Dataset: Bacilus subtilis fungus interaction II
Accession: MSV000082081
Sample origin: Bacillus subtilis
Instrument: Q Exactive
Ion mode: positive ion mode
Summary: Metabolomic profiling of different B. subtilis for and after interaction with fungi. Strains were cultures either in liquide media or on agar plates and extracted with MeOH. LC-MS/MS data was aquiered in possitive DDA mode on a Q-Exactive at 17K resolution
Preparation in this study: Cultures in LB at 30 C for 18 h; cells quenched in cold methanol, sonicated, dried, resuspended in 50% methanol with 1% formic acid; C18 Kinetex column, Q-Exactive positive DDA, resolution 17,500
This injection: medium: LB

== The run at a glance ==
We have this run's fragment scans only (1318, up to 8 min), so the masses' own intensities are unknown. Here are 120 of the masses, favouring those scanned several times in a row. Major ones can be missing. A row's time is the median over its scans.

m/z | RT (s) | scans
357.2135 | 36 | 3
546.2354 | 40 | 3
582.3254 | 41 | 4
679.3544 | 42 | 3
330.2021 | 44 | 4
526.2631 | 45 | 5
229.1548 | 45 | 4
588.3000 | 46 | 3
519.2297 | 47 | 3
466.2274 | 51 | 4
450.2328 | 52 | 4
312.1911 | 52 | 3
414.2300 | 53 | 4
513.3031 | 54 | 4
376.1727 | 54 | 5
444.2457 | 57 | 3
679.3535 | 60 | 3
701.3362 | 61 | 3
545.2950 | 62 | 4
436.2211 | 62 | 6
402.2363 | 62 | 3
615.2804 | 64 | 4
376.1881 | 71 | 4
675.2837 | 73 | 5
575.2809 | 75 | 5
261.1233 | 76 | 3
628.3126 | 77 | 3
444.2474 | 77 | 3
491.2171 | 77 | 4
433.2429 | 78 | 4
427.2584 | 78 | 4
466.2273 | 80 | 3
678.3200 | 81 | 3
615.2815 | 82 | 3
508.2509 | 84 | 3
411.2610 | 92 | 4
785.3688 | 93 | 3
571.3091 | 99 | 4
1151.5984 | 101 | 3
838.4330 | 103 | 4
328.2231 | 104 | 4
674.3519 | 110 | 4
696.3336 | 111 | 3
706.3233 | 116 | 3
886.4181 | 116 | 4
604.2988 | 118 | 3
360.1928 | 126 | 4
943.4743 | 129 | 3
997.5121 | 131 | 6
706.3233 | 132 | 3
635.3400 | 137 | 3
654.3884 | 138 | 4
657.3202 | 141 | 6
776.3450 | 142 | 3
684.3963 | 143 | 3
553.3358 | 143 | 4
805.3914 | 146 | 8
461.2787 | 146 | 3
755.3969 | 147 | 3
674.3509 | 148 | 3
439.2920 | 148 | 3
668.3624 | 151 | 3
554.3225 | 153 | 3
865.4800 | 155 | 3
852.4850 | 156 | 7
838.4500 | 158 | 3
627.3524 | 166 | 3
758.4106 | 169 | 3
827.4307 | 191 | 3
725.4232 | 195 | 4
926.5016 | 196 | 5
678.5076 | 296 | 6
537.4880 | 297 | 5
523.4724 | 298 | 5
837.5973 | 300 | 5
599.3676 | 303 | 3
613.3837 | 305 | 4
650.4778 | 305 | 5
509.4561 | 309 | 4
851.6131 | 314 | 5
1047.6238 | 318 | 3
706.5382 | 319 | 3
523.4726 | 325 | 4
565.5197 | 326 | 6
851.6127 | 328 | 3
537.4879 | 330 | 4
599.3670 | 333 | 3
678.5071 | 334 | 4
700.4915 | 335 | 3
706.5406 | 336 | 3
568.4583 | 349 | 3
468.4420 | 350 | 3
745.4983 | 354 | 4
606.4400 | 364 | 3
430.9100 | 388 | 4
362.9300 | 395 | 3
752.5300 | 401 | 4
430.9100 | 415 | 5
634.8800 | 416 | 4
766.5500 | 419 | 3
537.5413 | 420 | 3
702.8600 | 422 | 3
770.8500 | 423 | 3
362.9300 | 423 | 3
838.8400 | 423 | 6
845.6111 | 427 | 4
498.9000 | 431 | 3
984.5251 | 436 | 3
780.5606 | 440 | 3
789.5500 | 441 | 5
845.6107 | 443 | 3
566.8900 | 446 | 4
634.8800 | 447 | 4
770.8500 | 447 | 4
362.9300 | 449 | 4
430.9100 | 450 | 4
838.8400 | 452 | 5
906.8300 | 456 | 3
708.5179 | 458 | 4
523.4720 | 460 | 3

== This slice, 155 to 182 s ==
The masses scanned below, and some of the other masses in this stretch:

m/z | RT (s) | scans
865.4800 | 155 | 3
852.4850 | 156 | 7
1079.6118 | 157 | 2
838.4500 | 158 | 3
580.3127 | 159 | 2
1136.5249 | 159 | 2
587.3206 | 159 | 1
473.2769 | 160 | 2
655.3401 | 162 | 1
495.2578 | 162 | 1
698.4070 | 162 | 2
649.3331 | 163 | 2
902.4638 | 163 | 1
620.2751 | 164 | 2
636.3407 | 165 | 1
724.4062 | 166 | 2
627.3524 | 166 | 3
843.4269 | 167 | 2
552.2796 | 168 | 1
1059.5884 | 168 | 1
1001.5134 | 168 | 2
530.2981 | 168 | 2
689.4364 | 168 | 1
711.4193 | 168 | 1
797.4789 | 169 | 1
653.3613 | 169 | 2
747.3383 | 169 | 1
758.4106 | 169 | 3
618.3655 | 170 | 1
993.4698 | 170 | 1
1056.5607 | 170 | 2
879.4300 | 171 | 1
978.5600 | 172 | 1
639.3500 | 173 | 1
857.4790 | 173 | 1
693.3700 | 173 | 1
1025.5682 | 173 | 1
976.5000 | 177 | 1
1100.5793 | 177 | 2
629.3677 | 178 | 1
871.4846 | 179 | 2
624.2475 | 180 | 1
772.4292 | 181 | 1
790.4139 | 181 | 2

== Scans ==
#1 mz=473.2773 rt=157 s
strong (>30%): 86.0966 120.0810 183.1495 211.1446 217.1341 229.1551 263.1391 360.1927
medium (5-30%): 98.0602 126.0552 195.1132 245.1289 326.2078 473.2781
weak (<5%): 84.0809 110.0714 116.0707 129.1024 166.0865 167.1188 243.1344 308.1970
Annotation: Assigned product ions: 360.1927 C19H26N3O4+, 263.1391 C14H19N2O3+, 183.1495 C10H19N2O+. Ion C25H37N4O5+, likely [M+H]+ of C25H36N4O5; structure open. Likely class: Polypeptides.
Ranked candidates for C25H36N4O5 [M+H]+: CCC(C)C(N)C(=O)N1CCCC1C(=O)N1CCCC1C(=O)NC(Cc1ccccc1)C(=O)O (in silico) 0.10; CC(C)CC(N)C(=O)N1CCCC1C(=O)N1CCCC1C(=O)NC(Cc1ccccc1)C(=O)O (in silico) 0.08; something else 0.82

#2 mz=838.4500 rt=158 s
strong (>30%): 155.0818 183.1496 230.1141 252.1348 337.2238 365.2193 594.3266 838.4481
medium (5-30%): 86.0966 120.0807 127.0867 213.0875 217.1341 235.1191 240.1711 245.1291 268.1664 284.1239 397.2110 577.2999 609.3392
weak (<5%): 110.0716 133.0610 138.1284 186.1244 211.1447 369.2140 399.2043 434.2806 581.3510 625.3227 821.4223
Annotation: Peaks explained: 337.2238 C17H29N4O3+, 230.1141 C9H16N3O4+, 183.1496 C10H19N2O+, 155.0818 C7H11N2O2+. Ion C41H60N9O10+, likely [M+H]+ of C41H59N9O10; structure open. Likely class: Peptidomimetics.
Ranked candidates for C41H59N9O10 [M+H]+: CCC(C)C(NC(=O)C1CCCN1C(=O)CNC(=O)C1CCCN1C(=O)C(Cc1ccccc1)NC(=O)C1CCCN1)C(=O)N1CCCC1C(=O)NC(CC(N)=O)C(=O)O 0.45; CC(C)CC(NC(=O)C1CCCN1C(=O)CNC(=O)C1CCCN1C(=O)C(Cc1ccccc1)NC(=O)C1CCCN1)C(=O)N1CCCC1C(=O)NC(CC(N)=O)C(=O)O (in silico) 0.04; something else 0.51

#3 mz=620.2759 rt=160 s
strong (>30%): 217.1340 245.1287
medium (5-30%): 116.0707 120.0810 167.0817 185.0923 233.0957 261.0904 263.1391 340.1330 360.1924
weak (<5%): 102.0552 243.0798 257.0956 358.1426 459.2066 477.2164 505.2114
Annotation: Ion C29H42N5O8S+, likely [M+H]+ of C29H41N5O8S; structure open. Likely class: Polypeptides.
Ranked candidates for C29H41N5O8S [M+H]+: CSCCC(NC(=O)C(N)CCC(=O)O)C(=O)N1CCCC1C(=O)NC(Cc1ccccc1)C(=O)N1CCCC1C(=O)O (in silico) 0.23; something else 0.77

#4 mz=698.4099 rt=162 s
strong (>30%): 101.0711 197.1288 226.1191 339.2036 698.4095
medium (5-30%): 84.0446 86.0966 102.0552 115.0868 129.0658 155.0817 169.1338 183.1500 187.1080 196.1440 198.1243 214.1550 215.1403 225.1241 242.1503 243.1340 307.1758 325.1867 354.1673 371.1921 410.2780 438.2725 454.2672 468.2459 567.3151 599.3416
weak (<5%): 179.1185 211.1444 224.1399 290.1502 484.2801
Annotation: Peaks explained: 339.2036 C16H27N4O4+, 226.1191 C10H16N3O3+, 197.1288 C10H17N2O2+, 169.1338 C9H17N2O+, 101.0711 C4H9N2O+, 84.0446 C4H6NO+. Ion C32H56N7O10+, likely [M+H]+ of C32H55N7O10; structure open. Likely class: Carboxylic acids and derivatives.

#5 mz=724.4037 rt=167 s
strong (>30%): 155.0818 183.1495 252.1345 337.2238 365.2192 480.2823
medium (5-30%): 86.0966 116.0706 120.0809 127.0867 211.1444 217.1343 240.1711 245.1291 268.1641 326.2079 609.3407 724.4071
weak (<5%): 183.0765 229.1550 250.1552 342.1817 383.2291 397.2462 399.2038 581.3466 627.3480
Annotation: Ion C37H54N7O8+, likely [M+H]+ of C37H53N7O8; structure open. Likely class: Polypeptides.
Ranked candidates for C37H53N7O8 [M+H]+: CCC(C)C(NC(=O)C1CCCN1C(=O)CNC(=O)C1CCCN1C(=O)C(Cc1ccccc1)NC(=O)C1CCCN1)C(=O)N1CCCC1C(=O)O (in silico) 0.15; CC(C)CC(NC(=O)C1CCCN1C(=O)CNC(=O)C1CCCN1C(=O)C(Cc1ccccc1)NC(=O)C1CCCN1)C(=O)N1CCCC1C(=O)O (in silico) 0.03; something else 0.82

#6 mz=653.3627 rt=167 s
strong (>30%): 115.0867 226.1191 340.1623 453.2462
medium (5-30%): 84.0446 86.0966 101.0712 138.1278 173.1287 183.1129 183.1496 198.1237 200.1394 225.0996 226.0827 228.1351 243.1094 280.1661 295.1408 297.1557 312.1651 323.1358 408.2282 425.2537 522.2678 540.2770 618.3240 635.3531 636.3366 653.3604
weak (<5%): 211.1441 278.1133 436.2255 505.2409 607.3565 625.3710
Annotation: Ion C29H49N8O9+, likely [M+H]+ of C29H48N8O9; structure open. Likely class: Carboxylic acids and derivatives.

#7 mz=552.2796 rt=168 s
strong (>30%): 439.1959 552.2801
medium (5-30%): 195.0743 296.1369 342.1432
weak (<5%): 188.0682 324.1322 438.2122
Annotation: Tentatively CC(C)CC(NC(=O)C1CCCN1C(=O)C(Cc1ccccc1)NC(=O)C1CCCN1C(=O)CN)C(=O)O or a related isomer (C27H39N5O6, [M+Na]+). Likely class: Polypeptides.

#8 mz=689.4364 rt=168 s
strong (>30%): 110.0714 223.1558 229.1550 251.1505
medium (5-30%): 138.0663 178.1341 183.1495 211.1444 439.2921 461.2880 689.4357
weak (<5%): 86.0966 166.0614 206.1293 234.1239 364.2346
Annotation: Tentatively CC(C)CC(NC(=O)C1CCCN1C(=O)C(CC(C)C)NC(=O)C1CCCN1C(=O)C(CC(C)C)NC(=O)C(N)Cc1cnc[nH]1)C(=O)O or a related isomer (C34H56N8O7, [M+H]+).
Ranked candidates for C34H56N8O7 [M+H]+: CC(C)CC(NC(=O)C1CCCN1C(=O)C(CC(C)C)NC(=O)C1CCCN1C(=O)C(CC(C)C)NC(=O)C(N)Cc1cnc[nH]1)C(=O)O 0.31; CC(C)CC(N)C(=O)NC(Cc1cnc[nH]1)C(=O)NC(CC(C)C)C(=O)N1CCCC1C(=O)NC(CC(C)C)C(=O)N1CCCC1C(=O)O 0.04; something else 0.65

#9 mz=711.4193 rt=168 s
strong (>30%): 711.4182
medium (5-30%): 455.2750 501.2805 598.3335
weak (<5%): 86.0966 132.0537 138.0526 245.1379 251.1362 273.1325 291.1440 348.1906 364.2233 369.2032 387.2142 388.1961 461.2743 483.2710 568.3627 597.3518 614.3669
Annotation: Comes out with scan 8, and the two masses fit one molecule, C34H56N8O7, as [M+H]+ there and [M+Na]+ here. The ion is then C34H56N8NaO7+.
Ranked candidates for C34H56N8O7 [M+Na]+: CC(C)CC(NC(=O)C1CCCN1C(=O)C(CC(C)C)NC(=O)C1CCCN1C(=O)C(CC(C)C)NC(=O)C(N)Cc1cnc[nH]1)C(=O)O 0.27; something else 0.73

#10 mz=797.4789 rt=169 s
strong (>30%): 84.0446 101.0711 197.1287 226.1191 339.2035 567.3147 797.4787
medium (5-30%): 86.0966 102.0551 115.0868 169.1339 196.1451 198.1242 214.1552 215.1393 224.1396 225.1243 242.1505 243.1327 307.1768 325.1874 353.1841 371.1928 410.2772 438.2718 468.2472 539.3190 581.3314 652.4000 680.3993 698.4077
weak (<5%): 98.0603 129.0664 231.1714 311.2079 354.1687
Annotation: Ion C37H65N8O11+, likely [M+H]+ of C37H64N8O11; structure open.

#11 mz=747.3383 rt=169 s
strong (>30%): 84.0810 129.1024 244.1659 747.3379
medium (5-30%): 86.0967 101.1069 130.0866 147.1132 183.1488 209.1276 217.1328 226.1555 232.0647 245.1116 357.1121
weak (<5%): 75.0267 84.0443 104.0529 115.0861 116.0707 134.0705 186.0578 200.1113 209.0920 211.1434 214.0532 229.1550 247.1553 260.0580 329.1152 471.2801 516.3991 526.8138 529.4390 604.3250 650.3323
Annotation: By mass alone: 147.1132 C6H15N2O2+, 130.0866 C6H12NO2+, 129.1024 C6H13N2O+, 86.0967 C5H12N+, 84.0810 C5H10N+. Often a marker: 84.0810 (lysine or pipecolate immonium); isomers are possible. No formula scored well. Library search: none.

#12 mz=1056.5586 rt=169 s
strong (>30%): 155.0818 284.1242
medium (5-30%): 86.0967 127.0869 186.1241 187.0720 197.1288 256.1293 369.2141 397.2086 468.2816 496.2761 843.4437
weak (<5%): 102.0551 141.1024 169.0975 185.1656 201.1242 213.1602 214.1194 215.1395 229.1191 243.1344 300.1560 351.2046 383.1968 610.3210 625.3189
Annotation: By mass alone: 155.0818 C7H11N2O2+, 127.0869 C6H11N2O+, 86.0967 C5H12N+. No formula scored well. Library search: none.

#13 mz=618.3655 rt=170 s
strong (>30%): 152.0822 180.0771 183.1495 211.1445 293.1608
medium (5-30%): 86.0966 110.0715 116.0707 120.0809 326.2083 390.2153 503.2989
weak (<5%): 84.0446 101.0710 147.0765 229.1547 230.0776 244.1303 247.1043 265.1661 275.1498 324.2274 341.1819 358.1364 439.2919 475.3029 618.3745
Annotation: By mass alone: 152.0822 C7H10N3O+, 120.0809 C8H10N+, 116.0707 C5H10NO2+, 110.0715 C5H8N3+, 86.0966 C5H12N+. Often a marker: 110.0715 (histidine immonium); isomers are possible. Candidate ion formulas, none certain: C35H48N5O5+ 0.20. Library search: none.

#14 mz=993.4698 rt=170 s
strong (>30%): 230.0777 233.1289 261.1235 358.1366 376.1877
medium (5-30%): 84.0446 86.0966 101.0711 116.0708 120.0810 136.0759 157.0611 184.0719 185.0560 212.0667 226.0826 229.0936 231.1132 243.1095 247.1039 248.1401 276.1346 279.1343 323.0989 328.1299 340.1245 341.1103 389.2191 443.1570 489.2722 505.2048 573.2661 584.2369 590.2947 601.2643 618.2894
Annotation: Ion C47H65N10O14+, likely [M+H]+ of C47H64N10O14; structure open.

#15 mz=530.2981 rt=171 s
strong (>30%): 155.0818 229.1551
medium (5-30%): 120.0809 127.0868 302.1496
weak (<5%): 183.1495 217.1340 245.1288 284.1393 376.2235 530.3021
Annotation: Appears at about the same time as scan 7, and the two masses fit one molecule, C27H39N5O6, as [M+Na]+ there and [M+H]+ here. So this ion is probably C27H40N5O6+.
Ranked candidates for C27H39N5O6 [M+H]+: CCC(C)C(NC(=O)C1CCCN1C(=O)C(Cc1ccccc1)NC(=O)C1CCCN1C(=O)CN)C(=O)O 0.49; CC(C)CC(NC(=O)C1CCCN1C(=O)C(Cc1ccccc1)NC(=O)C1CCCN1C(=O)CN)C(=O)O 0.21; something else 0.30

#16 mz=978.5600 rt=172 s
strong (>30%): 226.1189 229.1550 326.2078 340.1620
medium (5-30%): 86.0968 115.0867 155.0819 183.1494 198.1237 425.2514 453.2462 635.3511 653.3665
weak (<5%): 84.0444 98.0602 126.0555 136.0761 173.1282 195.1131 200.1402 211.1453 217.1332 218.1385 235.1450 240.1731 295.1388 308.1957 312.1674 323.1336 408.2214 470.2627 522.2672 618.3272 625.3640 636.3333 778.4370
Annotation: Assigned ions: 326.2078 C16H28N3O4+, 229.1550 C11H21N2O3+, 226.1189 C10H16N3O3+. Ion C45H76N11O13+, likely [M+H]+ of C45H75N11O13; structure open.

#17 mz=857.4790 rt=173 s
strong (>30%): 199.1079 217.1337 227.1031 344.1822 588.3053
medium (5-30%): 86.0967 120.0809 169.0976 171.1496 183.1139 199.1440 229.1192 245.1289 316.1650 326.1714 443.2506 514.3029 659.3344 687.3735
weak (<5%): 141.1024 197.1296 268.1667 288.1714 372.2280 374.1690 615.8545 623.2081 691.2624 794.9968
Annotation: Fragment formulas: 344.1822 C15H26N3O6+, 227.1031 C10H15N2O4+, 199.1079 C9H15N2O3+. Best ion formula, uncertain: C42H65N8O11+.
Ranked candidates for C42H64N8O11 [M+H]+: CC(NC(=O)C(NC(=O)C(N)C(C)C)C(C)C)C(=O)N1CCCC1C(=O)NC(Cc1ccccc1)C(=O)N1CCCC1C(=O)NC(CCC(=O)O)C(=O)NC(C(=O)O)C(C)C (in silico) 0.11; something else 0.89

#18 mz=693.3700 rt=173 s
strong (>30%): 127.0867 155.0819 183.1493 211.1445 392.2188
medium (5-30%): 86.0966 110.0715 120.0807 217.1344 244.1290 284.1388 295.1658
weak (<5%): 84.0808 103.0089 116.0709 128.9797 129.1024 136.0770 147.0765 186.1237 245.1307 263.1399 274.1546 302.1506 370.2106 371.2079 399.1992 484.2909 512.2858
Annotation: By mass alone: 155.0819 C7H11N2O2+, 127.0867 C6H11N2O+, 120.0807 C8H10N+, 110.0715 C5H8N3+, 86.0966 C5H12N+. Often a marker: 120.0807 (phenylalanine immonium), 86.0966 (leucine or isoleucine immonium); isomers are possible. No formula scored well. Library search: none.

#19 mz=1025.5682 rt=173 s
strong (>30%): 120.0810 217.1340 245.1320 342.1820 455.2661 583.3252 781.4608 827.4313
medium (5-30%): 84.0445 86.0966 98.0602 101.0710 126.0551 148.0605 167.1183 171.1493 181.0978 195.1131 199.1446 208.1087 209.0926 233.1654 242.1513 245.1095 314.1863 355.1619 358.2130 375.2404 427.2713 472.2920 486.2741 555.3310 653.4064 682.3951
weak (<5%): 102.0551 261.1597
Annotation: Best ion formula, uncertain: C50H77N10O13+.

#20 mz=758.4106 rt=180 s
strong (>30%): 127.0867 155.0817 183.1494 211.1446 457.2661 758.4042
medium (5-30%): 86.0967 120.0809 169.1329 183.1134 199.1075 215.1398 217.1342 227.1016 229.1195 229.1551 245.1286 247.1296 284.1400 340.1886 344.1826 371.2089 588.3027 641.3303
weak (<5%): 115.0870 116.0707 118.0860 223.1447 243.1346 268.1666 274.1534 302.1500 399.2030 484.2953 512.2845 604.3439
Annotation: Ion C37H56N7O10+, likely [M+H]+ of C37H55N7O10; structure open. Likely class: Polypeptides.

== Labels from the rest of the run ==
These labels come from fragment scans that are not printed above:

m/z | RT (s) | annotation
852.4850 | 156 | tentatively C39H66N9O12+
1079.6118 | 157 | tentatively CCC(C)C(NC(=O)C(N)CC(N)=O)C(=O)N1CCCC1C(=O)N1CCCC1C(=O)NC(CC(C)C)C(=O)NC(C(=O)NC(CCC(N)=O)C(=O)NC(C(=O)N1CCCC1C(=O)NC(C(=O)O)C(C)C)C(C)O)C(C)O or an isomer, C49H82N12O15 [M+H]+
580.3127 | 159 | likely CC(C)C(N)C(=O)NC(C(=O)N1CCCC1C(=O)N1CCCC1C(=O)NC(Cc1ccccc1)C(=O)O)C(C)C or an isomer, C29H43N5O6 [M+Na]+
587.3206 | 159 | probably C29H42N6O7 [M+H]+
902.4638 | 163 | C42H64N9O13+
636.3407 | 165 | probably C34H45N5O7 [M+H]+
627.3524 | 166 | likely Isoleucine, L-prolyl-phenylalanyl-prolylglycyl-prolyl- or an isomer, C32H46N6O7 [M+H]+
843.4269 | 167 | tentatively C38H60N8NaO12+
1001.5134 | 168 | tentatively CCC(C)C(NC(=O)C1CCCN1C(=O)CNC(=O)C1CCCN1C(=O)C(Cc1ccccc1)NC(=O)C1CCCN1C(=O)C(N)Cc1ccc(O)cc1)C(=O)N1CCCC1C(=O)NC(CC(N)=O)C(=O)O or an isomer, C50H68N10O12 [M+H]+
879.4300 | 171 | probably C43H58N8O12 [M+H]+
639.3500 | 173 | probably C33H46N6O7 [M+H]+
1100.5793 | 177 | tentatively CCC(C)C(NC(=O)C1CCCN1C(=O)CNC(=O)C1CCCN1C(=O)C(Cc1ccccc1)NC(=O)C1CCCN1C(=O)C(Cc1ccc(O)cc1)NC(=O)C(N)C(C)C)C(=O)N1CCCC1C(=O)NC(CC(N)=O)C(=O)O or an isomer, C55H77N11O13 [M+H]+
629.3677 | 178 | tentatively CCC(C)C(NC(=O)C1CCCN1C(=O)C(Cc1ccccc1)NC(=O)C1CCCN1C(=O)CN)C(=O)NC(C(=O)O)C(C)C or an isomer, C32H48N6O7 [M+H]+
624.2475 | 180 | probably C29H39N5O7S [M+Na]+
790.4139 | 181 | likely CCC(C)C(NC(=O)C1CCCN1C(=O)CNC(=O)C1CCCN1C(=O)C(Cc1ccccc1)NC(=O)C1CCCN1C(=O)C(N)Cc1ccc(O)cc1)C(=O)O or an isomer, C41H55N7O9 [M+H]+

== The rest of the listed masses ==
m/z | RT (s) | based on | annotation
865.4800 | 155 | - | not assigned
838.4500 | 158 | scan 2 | probably C41H59N9O10 [M+H]+
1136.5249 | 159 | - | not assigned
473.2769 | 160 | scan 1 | probably C25H36N4O5 [M+H]+
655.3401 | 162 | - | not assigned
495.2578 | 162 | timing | probably [M+Na]+ of the molecule that gives 473.2769 (C25H36N4O5)
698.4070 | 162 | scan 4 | probably C32H55N7O10 [M+H]+
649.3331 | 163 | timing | probably [M+Na]+ of the molecule that gives 627.3524 (C32H46N6O7)
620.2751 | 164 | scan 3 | probably C29H41N5O8S [M+H]+
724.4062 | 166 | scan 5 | probably C37H53N7O8 [M+H]+
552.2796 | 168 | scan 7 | tentatively CC(C)CC(NC(=O)C1CCCN1C(=O)C(Cc1ccccc1)NC(=O)C1CCCN1C(=O)CN)C(=O)O or an isomer, C27H39N5O6 [M+Na]+
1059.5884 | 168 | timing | probably [2M+H]+ of the molecule that gives 552.2796 (C27H39N5O6)
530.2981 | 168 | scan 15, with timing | probably [M+H]+ of the molecule that gives 552.2796 (C27H39N5O6)
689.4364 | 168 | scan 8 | tentatively CC(C)CC(NC(=O)C1CCCN1C(=O)C(CC(C)C)NC(=O)C1CCCN1C(=O)C(CC(C)C)NC(=O)C(N)Cc1cnc[nH]1)C(=O)O or an isomer, C34H56N8O7 [M+H]+
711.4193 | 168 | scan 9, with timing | probably [M+Na]+ of the molecule that gives 689.4364 (C34H56N8O7)
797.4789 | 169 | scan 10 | probably C37H64N8O11 [M+H]+
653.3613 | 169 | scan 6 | probably C29H48N8O9 [M+H]+
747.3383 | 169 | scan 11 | not assigned
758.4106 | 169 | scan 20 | probably C37H55N7O10 [M+H]+
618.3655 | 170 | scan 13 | not assigned
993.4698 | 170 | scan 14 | probably C47H64N10O14 [M+H]+
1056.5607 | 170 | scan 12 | not assigned
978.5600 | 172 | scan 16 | probably C45H75N11O13 [M+H]+
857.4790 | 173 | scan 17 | tentatively C42H65N8O11+
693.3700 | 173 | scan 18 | not assigned
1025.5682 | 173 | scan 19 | tentatively C50H77N10O13+
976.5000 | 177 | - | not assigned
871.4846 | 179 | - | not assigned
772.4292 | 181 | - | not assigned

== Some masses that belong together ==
- At 160 s, 2 masses probably come from one molecule, C25H36N4O5: 473.2769 [M+H]+ and 495.2578 [M+Na]+.
- At 166 s, 2 masses probably come from one molecule, likely Isoleucine, L-prolyl-phenylalanyl-prolylglycyl-prolyl- or an isomer (C32H46N6O7): 627.3524 [M+H]+ and 649.3331 [M+Na]+.
- At 168 s, 3 masses probably come from one molecule, tentatively CC(C)CC(NC(=O)C1CCCN1C(=O)C(Cc1ccccc1)NC(=O)C1CCCN1C(=O)CN)C(=O)O or an isomer (C27H39N5O6): 552.2796 [M+Na]+, 530.2981 [M+H]+ and 1059.5884 [2M+H]+.
- At 168 s, 2 masses probably come from one molecule, tentatively CC(C)CC(NC(=O)C1CCCN1C(=O)C(CC(C)C)NC(=O)C1CCCN1C(=O)C(CC(C)C)NC(=O)C(N)Cc1cnc[nH]1)C(=O)O or an isomer (C34H56N8O7): 689.4364 [M+H]+ and 711.4193 [M+Na]+.